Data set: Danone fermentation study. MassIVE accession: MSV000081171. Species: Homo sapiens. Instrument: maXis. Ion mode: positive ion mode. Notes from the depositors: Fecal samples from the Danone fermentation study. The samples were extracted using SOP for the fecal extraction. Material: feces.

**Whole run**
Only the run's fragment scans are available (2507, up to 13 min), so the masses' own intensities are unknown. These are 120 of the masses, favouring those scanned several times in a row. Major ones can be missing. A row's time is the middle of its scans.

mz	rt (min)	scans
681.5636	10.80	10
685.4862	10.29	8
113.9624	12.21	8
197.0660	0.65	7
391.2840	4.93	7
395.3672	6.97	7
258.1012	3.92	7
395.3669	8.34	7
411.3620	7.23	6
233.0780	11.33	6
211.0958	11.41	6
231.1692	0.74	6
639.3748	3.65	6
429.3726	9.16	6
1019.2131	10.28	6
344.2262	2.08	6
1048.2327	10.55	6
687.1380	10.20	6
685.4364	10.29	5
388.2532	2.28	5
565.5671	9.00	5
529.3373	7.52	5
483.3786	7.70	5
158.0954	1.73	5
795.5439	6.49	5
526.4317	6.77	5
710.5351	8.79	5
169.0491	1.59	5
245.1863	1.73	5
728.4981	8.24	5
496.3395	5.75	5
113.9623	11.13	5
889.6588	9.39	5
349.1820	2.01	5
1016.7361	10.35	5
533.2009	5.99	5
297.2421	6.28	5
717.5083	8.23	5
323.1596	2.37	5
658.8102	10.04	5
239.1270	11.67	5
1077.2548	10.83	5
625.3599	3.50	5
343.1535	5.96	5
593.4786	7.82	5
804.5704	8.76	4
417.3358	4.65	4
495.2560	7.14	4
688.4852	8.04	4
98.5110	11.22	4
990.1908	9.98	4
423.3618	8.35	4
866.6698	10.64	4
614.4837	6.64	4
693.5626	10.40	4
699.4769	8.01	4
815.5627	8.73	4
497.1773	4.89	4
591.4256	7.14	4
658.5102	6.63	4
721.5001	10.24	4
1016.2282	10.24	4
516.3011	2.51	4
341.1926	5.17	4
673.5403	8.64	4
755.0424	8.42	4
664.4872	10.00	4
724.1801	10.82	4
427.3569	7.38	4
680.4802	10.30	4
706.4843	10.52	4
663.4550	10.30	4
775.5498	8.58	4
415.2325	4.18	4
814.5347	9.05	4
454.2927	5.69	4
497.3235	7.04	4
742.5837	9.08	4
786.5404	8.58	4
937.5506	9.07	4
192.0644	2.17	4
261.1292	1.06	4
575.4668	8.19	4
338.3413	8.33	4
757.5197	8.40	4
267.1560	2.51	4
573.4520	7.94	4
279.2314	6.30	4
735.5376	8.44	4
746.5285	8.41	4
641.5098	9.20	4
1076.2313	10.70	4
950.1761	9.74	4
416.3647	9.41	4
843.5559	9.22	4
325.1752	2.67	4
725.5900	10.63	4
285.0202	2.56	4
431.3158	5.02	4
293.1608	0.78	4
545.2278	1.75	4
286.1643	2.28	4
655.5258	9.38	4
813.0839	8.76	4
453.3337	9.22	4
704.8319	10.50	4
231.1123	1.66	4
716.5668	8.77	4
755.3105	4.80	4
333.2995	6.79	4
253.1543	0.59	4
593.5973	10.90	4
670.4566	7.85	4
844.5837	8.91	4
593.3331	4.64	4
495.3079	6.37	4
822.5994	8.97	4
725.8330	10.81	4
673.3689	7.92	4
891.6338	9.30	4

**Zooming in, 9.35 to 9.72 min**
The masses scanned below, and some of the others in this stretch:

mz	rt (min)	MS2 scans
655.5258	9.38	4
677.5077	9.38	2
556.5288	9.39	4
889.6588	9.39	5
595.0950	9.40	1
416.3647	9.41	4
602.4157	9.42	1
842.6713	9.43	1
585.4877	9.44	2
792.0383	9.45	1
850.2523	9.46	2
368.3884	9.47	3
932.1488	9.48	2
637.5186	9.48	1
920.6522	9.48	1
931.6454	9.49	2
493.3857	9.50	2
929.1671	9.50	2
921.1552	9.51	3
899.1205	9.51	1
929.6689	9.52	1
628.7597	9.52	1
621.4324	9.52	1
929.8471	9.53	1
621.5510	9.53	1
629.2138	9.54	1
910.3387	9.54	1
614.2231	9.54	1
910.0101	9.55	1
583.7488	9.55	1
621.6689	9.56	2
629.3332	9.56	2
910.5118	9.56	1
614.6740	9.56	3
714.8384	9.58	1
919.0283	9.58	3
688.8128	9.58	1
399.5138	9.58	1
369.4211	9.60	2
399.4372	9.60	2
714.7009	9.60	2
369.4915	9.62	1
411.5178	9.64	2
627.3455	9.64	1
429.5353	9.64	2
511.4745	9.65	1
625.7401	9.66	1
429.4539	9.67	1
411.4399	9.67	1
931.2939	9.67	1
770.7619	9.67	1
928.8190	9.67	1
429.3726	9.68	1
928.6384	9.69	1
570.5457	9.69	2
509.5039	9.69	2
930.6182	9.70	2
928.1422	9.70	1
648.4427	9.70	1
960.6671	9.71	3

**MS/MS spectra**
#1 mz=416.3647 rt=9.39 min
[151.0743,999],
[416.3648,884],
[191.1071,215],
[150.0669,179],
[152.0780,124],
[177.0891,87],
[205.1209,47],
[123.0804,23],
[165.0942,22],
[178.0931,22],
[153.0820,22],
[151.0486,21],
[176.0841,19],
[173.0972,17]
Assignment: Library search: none. Formula candidates: C24H51NO2P+, score 0.21.

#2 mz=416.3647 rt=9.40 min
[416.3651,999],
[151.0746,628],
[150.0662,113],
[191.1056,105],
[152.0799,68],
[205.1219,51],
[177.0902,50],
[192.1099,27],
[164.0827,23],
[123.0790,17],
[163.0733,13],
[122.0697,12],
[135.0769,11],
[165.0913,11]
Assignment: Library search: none. Formula candidates: C24H51NO2P+, score 0.14.

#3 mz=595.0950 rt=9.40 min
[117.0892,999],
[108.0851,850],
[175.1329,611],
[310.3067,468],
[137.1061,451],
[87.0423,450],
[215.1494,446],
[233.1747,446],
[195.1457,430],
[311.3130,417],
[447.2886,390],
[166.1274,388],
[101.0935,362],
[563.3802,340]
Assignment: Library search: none. Formula: undetermined. Fragments with one fitting formula: 137.1061 C8H13N2+.

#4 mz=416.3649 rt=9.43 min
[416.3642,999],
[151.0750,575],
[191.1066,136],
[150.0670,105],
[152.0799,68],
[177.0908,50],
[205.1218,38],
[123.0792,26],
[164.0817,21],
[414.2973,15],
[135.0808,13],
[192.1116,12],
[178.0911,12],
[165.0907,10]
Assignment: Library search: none. Formula candidates: C24H51NO2P+, score 0.15.

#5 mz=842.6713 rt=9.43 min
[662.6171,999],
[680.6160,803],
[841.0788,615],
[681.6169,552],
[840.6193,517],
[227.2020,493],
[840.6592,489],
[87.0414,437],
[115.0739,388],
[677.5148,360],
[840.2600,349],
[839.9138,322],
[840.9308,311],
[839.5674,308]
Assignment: Composition C48H92NO10+; not identified further. A better scan would help confirm this.

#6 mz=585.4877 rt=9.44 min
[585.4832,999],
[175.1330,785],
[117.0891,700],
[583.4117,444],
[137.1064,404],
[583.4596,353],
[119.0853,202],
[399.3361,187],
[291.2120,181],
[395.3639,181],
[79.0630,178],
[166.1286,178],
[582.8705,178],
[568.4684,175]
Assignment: Fragments: 395.3639 C29H47+, 119.0853 C9H11+. Tentative composition C38H65O4+. Some main peaks are unassigned, so the spectrum may be mixed.

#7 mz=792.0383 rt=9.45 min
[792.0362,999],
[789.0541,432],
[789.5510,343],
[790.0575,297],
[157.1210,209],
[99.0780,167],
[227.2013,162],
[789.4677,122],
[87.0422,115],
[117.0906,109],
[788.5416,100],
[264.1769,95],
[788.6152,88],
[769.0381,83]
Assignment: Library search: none. Formula: undetermined. Fragments with one fitting formula: 117.0906 C6H13O2+.

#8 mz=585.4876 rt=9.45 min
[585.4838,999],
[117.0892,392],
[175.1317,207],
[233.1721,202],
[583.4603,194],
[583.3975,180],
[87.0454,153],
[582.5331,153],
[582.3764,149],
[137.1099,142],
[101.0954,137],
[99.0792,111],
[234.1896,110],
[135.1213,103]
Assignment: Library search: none. Formula: undetermined.

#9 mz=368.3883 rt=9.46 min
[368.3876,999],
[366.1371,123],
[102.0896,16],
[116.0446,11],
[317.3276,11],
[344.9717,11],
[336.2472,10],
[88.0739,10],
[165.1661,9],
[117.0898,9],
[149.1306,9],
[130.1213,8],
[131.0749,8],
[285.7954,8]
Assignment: Tentative composition C24H50NO+. This spectrum alone may not be enough to confirm it.

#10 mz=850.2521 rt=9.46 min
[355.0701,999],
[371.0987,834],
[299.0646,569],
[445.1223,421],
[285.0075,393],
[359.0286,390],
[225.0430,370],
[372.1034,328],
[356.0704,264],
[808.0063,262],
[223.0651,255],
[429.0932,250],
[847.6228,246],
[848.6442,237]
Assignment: Likely siloxane background ion.

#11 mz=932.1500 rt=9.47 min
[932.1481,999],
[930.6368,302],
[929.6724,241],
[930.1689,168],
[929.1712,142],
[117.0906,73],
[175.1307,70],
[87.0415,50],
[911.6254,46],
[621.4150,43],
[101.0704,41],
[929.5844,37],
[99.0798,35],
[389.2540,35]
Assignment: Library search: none. Formula: undetermined. Fragments with one fitting formula: 117.0906 C6H13O2+, 101.0704 C4H9N2O+.

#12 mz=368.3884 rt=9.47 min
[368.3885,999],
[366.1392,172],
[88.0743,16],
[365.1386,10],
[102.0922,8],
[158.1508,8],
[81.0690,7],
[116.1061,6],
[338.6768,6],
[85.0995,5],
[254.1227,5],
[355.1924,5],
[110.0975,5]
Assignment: Tentative composition C24H50NO+. This spectrum alone may not be enough to confirm it.

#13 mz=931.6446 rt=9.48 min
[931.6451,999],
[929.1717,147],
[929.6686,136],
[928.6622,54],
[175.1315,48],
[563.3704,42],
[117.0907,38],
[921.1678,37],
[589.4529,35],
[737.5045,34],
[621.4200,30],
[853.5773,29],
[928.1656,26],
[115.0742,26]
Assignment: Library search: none. Formula: undetermined. Fragments with one fitting formula: 117.0907 C6H13O2+.

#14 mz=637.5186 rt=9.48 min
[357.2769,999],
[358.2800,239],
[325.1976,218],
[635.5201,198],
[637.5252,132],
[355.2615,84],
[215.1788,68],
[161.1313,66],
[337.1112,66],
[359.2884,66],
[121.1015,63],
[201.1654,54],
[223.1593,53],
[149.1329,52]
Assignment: Assigned ions: 357.2769 C24H37O2+, 355.2615 C24H35O2+, 215.1788 C16H23+. Tentative composition C42H69O4+.

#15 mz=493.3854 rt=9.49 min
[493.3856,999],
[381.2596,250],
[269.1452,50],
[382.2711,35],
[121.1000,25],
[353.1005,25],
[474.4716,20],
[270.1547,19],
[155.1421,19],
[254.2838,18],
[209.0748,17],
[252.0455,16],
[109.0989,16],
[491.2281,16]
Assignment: Ion C28H54NaO5+, likely [M+Na]+ of C28H54O5; structure open. A better scan would help confirm this.
Possible structures for C28H54O5 [M+Na]+ (probability):
2-ethylhexyl 6-[6-(2-ethylhexoxy)-6-oxohexoxy]hexanoate, CCCCC(CC)COC(=O)CCCCCOCCCCCC(=O)OCC(CC)CCCC: 0.17
something else: 0.83

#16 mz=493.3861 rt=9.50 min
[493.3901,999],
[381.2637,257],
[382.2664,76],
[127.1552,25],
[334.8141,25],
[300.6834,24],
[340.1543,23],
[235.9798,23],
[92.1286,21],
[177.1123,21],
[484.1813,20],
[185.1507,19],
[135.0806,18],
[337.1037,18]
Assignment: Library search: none. Formula: undetermined. Fragments with one fitting formula: 135.0806 C9H11O+.

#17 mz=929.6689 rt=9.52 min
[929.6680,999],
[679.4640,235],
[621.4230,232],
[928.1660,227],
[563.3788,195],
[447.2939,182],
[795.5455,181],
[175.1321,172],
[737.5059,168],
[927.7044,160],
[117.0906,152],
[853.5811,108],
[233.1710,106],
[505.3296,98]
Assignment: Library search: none. Formula: undetermined. Fragments with one fitting formula: 117.0906 C6H13O2+.

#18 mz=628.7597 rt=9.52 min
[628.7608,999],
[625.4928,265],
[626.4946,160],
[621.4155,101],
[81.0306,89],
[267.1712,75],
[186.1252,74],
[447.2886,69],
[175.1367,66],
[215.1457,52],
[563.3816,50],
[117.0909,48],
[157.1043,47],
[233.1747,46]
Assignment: Likely inorganic or metal-containing ion. A better scan would help confirm this.

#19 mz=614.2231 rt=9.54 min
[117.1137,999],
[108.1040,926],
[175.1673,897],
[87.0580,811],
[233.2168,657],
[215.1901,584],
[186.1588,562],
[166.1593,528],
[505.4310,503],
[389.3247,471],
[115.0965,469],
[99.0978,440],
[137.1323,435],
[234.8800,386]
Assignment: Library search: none. Formula: undetermined. Fragments with one fitting formula: 137.1323 C10H17+, 117.1137 C4H13N4+, 115.0965 C4H11N4+.

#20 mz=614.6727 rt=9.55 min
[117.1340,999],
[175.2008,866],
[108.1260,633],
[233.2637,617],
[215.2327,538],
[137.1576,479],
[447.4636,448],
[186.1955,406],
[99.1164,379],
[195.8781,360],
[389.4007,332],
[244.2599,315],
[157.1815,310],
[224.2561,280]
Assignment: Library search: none. Formula: undetermined. Fragments with one fitting formula: 99.1164 C7H15+.

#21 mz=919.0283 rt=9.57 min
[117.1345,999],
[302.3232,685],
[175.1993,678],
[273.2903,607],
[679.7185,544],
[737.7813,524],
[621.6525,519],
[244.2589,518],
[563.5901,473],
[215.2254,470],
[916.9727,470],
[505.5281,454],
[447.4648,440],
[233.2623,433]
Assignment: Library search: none. Formula: undetermined.

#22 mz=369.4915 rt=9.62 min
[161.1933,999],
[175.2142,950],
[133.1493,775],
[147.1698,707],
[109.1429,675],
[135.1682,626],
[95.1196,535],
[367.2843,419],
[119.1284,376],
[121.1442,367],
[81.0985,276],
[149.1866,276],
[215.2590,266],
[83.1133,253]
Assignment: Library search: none. Formula: undetermined. Fragments with one fitting formula: 119.1284 C4H15N4+.

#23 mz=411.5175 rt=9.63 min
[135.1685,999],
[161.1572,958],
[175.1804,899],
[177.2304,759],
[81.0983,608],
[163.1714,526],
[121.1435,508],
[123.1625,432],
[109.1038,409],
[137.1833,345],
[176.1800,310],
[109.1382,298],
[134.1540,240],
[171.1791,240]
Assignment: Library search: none. Formula: undetermined.

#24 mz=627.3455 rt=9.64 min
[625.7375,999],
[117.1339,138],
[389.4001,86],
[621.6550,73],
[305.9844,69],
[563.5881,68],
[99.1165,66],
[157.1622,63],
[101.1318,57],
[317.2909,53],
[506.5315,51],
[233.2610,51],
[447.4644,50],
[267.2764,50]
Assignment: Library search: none. Formula: undetermined. Fragments with one fitting formula: 101.1318 C7H17+, 99.1165 C7H15+.

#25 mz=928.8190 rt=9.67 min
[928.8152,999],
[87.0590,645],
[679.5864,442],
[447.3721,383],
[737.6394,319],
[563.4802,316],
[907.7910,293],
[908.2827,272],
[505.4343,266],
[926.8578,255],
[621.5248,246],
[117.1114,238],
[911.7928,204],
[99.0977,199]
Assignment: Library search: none. Formula: undetermined.

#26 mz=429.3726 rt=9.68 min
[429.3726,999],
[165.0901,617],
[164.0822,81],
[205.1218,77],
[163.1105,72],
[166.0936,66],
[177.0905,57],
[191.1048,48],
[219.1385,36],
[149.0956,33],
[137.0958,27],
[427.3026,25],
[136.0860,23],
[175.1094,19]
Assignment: Fragments: 205.1218 C13H17O2+, 165.0901 C10H13O2+, 163.1105 C11H15O+. Ion C29H49O2+, likely [M+H]+ of C29H48O2; structure open. Class: Prenol lipids.

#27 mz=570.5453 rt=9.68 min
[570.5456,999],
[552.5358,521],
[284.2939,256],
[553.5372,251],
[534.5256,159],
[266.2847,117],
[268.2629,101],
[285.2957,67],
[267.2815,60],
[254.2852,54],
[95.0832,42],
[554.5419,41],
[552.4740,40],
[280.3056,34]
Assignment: Composition C35H72NO4+; not identified further. A better scan would help confirm this.

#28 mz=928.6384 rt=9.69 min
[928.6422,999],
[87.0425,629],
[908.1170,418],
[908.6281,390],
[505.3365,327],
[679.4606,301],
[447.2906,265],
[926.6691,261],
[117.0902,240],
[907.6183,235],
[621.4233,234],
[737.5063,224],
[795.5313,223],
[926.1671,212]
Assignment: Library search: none. Formula: undetermined. Precursor loses HF to 908.6281.

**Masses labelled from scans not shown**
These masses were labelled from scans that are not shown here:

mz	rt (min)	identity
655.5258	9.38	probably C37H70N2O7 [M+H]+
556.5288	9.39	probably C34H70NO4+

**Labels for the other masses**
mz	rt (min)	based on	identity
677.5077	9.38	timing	probably [M+Na]+ of the molecule that gives 655.5258 (C37H70N2O7)
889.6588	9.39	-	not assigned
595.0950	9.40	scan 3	not assigned
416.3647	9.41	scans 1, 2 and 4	not assigned
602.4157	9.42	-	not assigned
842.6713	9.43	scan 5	probably C48H92NO10+
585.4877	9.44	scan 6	tentatively C38H65O4+ (the spectrum may be mixed)
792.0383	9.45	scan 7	not assigned
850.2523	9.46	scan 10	probably a siloxane background ion
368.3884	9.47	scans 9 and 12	tentatively C24H50NO+
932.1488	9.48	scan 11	not assigned
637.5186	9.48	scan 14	tentatively C42H69O4+
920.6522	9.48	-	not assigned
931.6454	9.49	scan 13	not assigned
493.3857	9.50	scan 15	probably C28H54O5 [M+Na]+
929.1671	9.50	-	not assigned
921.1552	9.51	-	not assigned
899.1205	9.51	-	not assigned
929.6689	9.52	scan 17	not assigned
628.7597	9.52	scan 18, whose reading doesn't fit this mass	not assigned
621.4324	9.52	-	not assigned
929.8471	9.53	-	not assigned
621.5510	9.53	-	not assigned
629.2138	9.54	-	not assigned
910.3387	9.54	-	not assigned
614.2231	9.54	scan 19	not assigned
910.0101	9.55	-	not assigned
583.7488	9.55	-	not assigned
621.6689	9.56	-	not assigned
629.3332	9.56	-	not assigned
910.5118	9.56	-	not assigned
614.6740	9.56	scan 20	not assigned
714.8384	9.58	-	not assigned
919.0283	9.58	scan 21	not assigned
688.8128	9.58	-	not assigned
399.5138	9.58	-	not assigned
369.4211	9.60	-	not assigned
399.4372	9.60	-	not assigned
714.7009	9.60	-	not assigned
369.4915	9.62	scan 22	not assigned
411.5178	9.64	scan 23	not assigned
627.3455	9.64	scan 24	not assigned
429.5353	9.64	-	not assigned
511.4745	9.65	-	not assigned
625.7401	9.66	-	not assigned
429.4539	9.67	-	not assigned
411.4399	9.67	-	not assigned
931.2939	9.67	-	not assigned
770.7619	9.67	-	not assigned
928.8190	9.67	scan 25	not assigned
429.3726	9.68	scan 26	probably C29H48O2 [M+H]+
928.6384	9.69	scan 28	not assigned
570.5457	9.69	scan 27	probably C35H72NO4+
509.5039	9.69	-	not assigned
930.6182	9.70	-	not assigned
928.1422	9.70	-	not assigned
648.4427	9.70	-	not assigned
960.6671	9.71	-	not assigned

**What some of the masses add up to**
- At 9.38 min, 2 masses probably come from one molecule, C37H70N2O7: 655.5258 [M+H]+ and 677.5077 [M+Na]+.